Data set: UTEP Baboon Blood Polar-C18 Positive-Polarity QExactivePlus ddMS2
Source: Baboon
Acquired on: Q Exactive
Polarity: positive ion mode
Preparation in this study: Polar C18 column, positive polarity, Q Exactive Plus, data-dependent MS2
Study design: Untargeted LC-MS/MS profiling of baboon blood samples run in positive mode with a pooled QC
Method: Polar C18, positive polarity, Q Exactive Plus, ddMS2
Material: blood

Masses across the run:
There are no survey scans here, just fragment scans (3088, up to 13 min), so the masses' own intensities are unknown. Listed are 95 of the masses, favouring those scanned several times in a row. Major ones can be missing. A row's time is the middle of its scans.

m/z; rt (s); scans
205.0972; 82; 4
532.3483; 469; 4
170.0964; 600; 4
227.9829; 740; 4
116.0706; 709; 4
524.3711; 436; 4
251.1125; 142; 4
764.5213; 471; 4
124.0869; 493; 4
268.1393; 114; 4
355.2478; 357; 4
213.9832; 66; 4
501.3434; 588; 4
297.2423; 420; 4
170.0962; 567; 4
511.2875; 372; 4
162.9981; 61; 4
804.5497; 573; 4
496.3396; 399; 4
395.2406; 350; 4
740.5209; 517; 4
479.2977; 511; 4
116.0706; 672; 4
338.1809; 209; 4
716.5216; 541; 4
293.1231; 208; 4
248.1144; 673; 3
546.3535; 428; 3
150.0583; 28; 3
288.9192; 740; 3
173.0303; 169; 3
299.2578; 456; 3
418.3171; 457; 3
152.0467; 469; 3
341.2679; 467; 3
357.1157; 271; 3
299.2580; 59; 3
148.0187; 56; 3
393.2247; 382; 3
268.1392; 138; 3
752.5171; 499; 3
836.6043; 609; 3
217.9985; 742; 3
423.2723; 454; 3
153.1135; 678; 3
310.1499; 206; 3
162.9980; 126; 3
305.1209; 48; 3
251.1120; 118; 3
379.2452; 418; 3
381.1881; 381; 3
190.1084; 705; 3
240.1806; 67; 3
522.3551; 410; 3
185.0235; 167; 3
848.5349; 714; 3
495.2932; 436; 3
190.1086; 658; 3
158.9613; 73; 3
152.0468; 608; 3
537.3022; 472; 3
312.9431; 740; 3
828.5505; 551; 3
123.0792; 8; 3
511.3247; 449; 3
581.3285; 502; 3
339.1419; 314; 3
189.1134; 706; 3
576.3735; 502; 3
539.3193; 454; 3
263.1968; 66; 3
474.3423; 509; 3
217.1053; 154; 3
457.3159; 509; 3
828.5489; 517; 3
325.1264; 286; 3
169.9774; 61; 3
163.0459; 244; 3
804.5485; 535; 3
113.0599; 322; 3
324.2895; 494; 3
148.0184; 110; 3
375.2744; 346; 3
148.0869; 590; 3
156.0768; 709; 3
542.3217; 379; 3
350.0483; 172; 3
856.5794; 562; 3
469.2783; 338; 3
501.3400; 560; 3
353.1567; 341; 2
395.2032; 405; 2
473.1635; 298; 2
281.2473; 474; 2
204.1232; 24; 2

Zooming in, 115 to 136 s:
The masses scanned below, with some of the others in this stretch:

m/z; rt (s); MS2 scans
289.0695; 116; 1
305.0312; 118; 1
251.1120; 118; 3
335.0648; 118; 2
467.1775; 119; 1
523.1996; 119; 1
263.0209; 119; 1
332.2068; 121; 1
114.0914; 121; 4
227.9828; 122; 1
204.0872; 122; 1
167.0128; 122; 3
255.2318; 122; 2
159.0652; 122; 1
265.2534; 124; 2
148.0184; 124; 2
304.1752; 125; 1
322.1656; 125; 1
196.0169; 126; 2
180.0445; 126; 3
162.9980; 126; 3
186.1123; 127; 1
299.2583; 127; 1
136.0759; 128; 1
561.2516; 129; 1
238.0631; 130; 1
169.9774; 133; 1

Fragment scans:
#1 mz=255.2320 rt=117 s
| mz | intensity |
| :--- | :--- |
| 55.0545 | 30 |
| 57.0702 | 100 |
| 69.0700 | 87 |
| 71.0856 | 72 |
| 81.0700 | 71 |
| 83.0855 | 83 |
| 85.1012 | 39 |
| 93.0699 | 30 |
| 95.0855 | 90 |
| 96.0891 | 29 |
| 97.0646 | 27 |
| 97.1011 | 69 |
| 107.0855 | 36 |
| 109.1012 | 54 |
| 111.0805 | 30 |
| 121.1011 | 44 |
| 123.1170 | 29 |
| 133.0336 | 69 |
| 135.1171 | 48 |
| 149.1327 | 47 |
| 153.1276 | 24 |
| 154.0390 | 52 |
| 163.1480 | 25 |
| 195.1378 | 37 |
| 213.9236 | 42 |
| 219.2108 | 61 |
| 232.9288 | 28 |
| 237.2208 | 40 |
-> Ion formula C16H31O2+; adduct and structure open.
Peak assignments: m/z 55.0545 C4H7+; m/z 57.0702 C4H9+; m/z 69.0700 C5H9+; m/z 71.0856 C5H11+; m/z 81.0700 C6H9+; m/z 83.0855 C6H11+; m/z 85.1012 C6H13+; m/z 93.0699 C7H9+; m/z 95.0855 C7H11+; m/z 97.0646 C6H9O+; m/z 97.1011 C7H13+; m/z 107.0855 C8H11+; m/z 109.1012 C8H13+; m/z 111.0805 C7H11O+; m/z 121.1011 C9H13+; m/z 123.1170 C9H15+; m/z 135.1171 C10H15+; m/z 153.1276 C10H17O+; m/z 219.2108 C16H27+; m/z 237.2208 C16H29O+

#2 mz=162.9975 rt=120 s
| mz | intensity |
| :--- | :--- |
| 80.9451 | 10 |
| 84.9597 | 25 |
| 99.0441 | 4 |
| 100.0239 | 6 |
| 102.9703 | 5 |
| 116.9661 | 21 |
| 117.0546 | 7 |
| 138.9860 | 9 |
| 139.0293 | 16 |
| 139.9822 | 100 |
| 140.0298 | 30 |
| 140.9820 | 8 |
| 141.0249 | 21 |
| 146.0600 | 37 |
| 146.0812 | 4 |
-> Likely inorganic or metal-containing ion.

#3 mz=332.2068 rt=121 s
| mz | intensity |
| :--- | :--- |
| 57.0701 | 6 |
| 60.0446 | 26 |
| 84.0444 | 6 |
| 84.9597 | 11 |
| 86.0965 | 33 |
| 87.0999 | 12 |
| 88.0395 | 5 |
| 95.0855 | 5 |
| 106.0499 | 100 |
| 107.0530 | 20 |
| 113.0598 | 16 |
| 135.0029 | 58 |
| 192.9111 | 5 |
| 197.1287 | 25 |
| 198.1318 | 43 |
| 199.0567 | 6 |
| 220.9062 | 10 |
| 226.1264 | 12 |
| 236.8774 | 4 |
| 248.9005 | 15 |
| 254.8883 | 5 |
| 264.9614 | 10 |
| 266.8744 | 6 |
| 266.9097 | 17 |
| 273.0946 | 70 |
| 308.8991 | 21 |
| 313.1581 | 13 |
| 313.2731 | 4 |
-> By mass alone: 113.0598 C6H9O2+, 106.0499 C3H8NO3+, 86.0965 C5H12N+, 84.0444 C4H6NO+, 60.0446 C2H6NO+, 57.0701 C4H9+. Commonly read as 86.0965 (leucine or isoleucine immonium), though other structures fit.

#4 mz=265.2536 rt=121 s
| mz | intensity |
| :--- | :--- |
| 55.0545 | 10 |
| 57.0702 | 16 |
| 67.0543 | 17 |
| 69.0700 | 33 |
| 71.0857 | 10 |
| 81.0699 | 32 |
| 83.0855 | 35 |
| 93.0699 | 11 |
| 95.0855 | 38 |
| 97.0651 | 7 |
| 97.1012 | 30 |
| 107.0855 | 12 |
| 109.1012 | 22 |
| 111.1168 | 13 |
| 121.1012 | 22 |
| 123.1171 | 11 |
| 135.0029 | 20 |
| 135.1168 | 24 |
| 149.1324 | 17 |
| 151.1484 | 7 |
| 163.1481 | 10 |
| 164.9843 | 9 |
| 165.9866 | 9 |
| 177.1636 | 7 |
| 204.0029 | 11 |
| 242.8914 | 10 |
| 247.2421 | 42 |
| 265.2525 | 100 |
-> Ion formula C18H33O+; adduct and structure open. Class: Fatty Acyls.
Peak assignments: m/z 55.0545 C4H7+; m/z 57.0702 C4H9+; m/z 67.0543 C5H7+; m/z 69.0700 C5H9+; m/z 71.0857 C5H11+; m/z 81.0699 C6H9+; m/z 83.0855 C6H11+; m/z 93.0699 C7H9+; m/z 95.0855 C7H11+; m/z 97.0651 C6H9O+; m/z 97.1012 C7H13+; m/z 107.0855 C8H11+; m/z 109.1012 C8H13+; m/z 111.1168 C8H15+; m/z 121.1012 C9H13+; m/z 123.1171 C9H15+; m/z 135.1168 C10H15+; m/z 149.1324 C11H17+; m/z 151.1484 C11H19+; m/z 163.1481 C12H19+; m/z 177.1636 C13H21+; m/z 247.2421 C18H31+; m/z 265.2525 C18H33O+ (precursor)

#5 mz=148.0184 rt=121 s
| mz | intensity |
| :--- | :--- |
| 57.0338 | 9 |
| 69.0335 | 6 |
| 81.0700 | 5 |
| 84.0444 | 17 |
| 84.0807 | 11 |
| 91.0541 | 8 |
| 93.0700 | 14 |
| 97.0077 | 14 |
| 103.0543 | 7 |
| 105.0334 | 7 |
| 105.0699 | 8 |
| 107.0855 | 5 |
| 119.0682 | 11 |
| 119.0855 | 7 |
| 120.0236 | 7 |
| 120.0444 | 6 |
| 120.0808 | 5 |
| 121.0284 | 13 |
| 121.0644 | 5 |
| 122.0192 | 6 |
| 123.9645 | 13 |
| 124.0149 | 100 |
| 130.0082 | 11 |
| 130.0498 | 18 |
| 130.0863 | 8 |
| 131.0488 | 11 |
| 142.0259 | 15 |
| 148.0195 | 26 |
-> Precursor loses H2O to 130.0082. By mass alone: 69.0335 C4H5O+, 57.0338 C3H5O+.

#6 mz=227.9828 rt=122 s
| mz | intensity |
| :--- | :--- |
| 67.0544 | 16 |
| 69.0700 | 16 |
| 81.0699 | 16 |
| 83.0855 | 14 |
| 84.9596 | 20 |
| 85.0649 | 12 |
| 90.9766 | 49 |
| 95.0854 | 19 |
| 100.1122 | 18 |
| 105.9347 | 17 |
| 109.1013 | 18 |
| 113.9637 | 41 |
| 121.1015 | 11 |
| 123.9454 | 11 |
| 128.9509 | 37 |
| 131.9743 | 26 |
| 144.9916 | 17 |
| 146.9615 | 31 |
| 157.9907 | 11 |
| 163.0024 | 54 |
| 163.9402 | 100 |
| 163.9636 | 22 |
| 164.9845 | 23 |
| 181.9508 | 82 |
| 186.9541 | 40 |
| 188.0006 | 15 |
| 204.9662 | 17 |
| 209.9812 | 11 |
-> Reads as iron adduct ion (FeC6H8N2O4+).

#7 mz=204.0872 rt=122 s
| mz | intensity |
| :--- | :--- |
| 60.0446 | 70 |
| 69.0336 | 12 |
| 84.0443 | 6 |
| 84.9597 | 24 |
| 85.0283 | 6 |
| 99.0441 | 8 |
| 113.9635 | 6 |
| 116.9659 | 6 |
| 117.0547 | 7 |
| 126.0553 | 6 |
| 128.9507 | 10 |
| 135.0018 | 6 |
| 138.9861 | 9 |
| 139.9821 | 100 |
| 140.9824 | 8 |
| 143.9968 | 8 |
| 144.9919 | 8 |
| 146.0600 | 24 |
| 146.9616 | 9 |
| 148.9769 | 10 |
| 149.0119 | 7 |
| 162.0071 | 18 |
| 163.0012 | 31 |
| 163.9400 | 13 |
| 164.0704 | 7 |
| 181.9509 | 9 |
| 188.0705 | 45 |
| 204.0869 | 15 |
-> Ion formula probably C8H14NO5+. This spectrum alone may not be enough to confirm it. Some main peaks are unassigned, so the spectrum may be mixed.

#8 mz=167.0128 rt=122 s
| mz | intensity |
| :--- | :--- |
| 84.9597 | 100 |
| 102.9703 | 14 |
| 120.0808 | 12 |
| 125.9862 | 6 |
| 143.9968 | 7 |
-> Reads as calcium adduct ion (CaC5H7N2O2+).

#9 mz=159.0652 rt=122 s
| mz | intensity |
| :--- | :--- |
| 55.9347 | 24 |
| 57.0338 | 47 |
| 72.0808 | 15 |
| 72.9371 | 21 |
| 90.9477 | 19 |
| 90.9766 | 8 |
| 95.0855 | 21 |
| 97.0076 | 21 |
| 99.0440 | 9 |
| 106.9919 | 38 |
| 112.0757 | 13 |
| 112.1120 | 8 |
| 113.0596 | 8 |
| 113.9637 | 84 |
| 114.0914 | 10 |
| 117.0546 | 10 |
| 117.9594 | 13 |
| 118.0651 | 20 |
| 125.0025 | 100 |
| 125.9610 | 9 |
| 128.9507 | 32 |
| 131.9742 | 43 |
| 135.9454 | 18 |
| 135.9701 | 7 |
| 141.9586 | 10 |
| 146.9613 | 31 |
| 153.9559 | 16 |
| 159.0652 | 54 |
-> C7H11O4+; most likely C7H10O4 as [M+H]+. No structure assigned. Some main peaks are unassigned, so the spectrum may be mixed.

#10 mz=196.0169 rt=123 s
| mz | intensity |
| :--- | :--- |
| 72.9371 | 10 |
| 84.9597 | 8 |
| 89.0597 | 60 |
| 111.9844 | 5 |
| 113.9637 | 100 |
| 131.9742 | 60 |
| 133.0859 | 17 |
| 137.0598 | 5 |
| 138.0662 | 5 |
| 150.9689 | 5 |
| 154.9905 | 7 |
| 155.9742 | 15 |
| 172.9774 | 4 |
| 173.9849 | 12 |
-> Reads as iron adduct ion (FeC6H10N3O+).

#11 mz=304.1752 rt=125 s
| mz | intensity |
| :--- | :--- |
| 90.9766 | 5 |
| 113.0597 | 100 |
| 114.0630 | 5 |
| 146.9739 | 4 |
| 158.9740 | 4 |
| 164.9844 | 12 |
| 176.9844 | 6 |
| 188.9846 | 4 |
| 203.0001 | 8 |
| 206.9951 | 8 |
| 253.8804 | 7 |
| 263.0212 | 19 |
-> Likely C=C(C)C(=O)OCCOCCOCCOC(=O)C(=C)C (C14H22O6, [M+NH4]+). Class: Carboxylic acids and derivatives.
Chance of each structure for C14H22O6 [M+NH4]+: C=C(C)C(=O)OCCOCCOCCOC(=O)C(=C)C: 0.70; not listed: 0.30
Peak assignments: m/z 113.0597 C6H9O2+ (piece *CCOC(=O)C(=C)C)

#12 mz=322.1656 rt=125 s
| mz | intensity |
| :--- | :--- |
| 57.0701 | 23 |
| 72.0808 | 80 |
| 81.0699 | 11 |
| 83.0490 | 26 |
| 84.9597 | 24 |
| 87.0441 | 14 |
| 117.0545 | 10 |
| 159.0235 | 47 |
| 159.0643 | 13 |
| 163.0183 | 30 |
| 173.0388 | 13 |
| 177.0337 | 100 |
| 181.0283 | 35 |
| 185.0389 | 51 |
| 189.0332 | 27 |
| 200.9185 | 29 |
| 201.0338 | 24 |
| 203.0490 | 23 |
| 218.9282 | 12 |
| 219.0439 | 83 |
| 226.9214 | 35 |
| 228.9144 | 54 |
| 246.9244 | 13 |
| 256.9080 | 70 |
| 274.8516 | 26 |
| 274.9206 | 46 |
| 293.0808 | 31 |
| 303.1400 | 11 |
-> By mass alone: 117.0545 C5H9O3+, 87.0441 C4H7O2+, 83.0490 C5H7O+, 81.0699 C6H9+, 72.0808 C4H10N+, 57.0701 C4H9+.

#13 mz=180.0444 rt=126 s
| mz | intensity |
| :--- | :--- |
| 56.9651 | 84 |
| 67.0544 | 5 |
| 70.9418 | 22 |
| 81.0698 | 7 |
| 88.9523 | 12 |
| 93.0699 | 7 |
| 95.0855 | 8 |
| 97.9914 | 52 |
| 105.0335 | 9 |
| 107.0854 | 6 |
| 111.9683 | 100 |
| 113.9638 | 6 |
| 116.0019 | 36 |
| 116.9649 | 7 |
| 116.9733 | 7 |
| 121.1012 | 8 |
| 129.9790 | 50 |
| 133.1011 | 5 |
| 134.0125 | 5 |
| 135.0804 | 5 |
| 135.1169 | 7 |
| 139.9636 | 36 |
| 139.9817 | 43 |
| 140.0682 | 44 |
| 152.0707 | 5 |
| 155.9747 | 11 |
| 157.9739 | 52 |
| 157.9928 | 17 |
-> By mass alone: 67.0544 C5H7+.

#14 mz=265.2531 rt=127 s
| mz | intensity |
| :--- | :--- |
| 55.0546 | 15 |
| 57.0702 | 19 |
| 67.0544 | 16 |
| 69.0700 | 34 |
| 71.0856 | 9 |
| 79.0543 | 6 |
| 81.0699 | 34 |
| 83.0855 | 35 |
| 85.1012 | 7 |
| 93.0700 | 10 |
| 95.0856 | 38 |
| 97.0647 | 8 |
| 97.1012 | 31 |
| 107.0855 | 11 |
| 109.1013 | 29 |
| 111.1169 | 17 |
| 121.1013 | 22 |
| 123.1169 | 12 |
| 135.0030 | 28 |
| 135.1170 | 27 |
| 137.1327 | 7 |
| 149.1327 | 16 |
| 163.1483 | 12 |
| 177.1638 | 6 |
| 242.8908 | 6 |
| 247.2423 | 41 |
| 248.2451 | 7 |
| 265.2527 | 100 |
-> Ion formula C18H33O+; adduct and structure open.
Peak assignments: m/z 55.0546 C4H7+; m/z 57.0702 C4H9+; m/z 67.0544 C5H7+; m/z 69.0700 C5H9+; m/z 71.0856 C5H11+; m/z 79.0543 C6H7+; m/z 81.0699 C6H9+; m/z 83.0855 C6H11+; m/z 85.1012 C6H13+; m/z 93.0700 C7H9+; m/z 95.0856 C7H11+; m/z 97.0647 C6H9O+; m/z 97.1012 C7H13+; m/z 107.0855 C8H11+; m/z 109.1013 C8H13+; m/z 111.1169 C8H15+; m/z 121.1013 C9H13+; m/z 123.1169 C9H15+; m/z 135.1170 C10H15+; m/z 137.1327 C10H17+; m/z 149.1327 C11H17+; m/z 163.1483 C12H19+; m/z 177.1638 C13H21+; m/z 247.2423 C18H31+; m/z 265.2527 C18H33O+ (precursor)

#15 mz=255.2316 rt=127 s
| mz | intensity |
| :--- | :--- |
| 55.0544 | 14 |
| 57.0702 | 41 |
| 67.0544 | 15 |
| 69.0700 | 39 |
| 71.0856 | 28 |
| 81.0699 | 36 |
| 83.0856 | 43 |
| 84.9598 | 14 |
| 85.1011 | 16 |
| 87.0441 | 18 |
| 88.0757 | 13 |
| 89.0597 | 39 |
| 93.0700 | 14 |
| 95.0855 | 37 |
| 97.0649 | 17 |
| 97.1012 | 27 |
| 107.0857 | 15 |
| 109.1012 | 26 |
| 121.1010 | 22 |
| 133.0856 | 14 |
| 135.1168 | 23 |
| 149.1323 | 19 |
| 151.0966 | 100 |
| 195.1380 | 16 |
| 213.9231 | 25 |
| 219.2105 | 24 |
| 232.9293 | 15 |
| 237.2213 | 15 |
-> Ion formula C16H31O2+; adduct and structure open. Class: Fatty Acyls.
Peak assignments: m/z 55.0544 C4H7+; m/z 57.0702 C4H9+; m/z 67.0544 C5H7+; m/z 69.0700 C5H9+; m/z 71.0856 C5H11+; m/z 81.0699 C6H9+; m/z 83.0856 C6H11+; m/z 85.1011 C6H13+; m/z 87.0441 C4H7O2+; m/z 93.0700 C7H9+; m/z 95.0855 C7H11+; m/z 97.0649 C6H9O+; m/z 97.1012 C7H13+; m/z 107.0857 C8H11+; m/z 109.1012 C8H13+; m/z 121.1010 C9H13+; m/z 135.1168 C10H15+; m/z 219.2105 C16H27+; m/z 237.2213 C16H29O+

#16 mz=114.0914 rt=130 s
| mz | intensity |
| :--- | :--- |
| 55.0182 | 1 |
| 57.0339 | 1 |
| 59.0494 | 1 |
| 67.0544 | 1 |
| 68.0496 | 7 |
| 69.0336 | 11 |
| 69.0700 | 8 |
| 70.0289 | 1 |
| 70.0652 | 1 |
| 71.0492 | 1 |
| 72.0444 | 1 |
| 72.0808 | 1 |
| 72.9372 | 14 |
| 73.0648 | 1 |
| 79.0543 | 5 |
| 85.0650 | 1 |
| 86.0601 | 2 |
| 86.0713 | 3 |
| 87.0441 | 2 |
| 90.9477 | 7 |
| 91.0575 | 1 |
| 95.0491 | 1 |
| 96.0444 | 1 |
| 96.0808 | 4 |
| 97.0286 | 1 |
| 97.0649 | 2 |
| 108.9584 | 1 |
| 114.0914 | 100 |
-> C6H12NO+; most likely C6H11NO as [M+H]+. No structure assigned.
Chance of each structure for C6H11NO [M+H]+: Caprolactam, OC1=NCCCCC1: 0.25; 3-iminohexan-2-one, CCCC(=N)C(C)=O: 0.05; not listed: 0.70
Peak assignments: m/z 55.0182 C3H3O+; m/z 57.0339 C3H5O+; m/z 59.0494 C3H7O+; m/z 67.0544 C5H7+; m/z 68.0496 C4H6N+; m/z 69.0336 C4H5O+; m/z 69.0700 C5H9+; m/z 70.0289 C3H4NO+; m/z 70.0652 C4H8N+; m/z 71.0492 C4H7O+; m/z 72.0444 C3H6NO+; m/z 72.0808 C4H10N+; m/z 73.0648 C4H9O+; m/z 79.0543 C6H7+; m/z 85.0650 C5H9O+; m/z 86.0601 C4H8NO+; m/z 96.0808 C6H10N+; m/z 97.0649 C6H9O+; m/z 114.0914 C6H12NO+ (precursor)

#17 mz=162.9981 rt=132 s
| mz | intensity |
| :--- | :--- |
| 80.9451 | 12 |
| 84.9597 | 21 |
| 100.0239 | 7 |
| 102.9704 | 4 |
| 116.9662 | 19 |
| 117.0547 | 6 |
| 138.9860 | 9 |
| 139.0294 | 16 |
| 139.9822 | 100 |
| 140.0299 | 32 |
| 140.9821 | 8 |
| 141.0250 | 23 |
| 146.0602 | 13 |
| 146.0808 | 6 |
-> Likely inorganic or metal-containing ion.

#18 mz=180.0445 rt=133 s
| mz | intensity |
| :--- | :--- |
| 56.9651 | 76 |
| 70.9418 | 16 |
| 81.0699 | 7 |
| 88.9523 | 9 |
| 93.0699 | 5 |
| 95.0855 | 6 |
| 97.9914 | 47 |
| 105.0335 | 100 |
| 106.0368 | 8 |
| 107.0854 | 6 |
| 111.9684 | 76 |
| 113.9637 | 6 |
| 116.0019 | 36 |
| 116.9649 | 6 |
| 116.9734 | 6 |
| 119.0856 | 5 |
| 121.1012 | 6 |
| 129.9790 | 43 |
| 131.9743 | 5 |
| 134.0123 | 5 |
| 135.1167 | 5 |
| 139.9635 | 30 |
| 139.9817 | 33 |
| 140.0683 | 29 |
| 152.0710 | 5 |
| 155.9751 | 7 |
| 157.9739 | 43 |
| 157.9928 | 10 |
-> Not annotated.

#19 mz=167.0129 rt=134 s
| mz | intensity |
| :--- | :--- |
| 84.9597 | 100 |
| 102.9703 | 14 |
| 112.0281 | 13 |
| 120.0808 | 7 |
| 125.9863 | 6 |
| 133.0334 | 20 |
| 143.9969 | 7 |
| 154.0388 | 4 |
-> Reads as calcium adduct ion (CaC5H7N2O2+). A better scan would help confirm this.

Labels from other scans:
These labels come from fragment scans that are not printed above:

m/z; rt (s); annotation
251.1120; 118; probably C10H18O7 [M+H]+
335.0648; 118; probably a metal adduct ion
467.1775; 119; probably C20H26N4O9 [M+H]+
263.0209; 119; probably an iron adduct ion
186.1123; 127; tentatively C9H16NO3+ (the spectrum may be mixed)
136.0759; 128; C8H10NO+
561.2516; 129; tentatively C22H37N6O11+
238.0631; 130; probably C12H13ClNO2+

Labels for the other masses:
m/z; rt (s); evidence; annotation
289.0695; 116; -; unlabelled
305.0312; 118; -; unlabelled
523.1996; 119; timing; probably [2M+Na]+ of the molecule that gives 251.1120 (C10H18O7)
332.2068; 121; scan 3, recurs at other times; unlabelled (perhaps background, or a peak's tail)
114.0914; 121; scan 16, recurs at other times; probably C6H11NO [M+H]+ (perhaps background, or a peak's tail)
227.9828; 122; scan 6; probably an iron adduct ion
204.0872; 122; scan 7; tentatively C8H14NO5+ (the spectrum may be mixed)
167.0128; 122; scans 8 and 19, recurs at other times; probably a calcium adduct ion (perhaps background, or a peak's tail)
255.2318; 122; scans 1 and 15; C16H31O2+
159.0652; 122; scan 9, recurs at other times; probably C7H10O4 [M+H]+ (the spectrum may be mixed) (perhaps background, or a peak's tail)
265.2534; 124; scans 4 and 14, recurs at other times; C18H33O+ (perhaps background, or a peak's tail)
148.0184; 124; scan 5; unlabelled
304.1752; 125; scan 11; likely C=C(C)C(=O)OCCOCCOCCOC(=O)C(=C)C, C14H22O6 [M+NH4]+, usually a lab contaminant
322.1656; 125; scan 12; unlabelled
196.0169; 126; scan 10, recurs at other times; probably an iron adduct ion (perhaps background, or a peak's tail)
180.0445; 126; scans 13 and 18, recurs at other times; unlabelled (perhaps background, or a peak's tail)
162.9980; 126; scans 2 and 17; probably an inorganic or metal-containing ion
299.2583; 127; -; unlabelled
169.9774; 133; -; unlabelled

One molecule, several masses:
- At 118 s, 2 masses probably come from one molecule, C10H18O7: 251.1120 [M+H]+ and 523.1996 [2M+Na]+.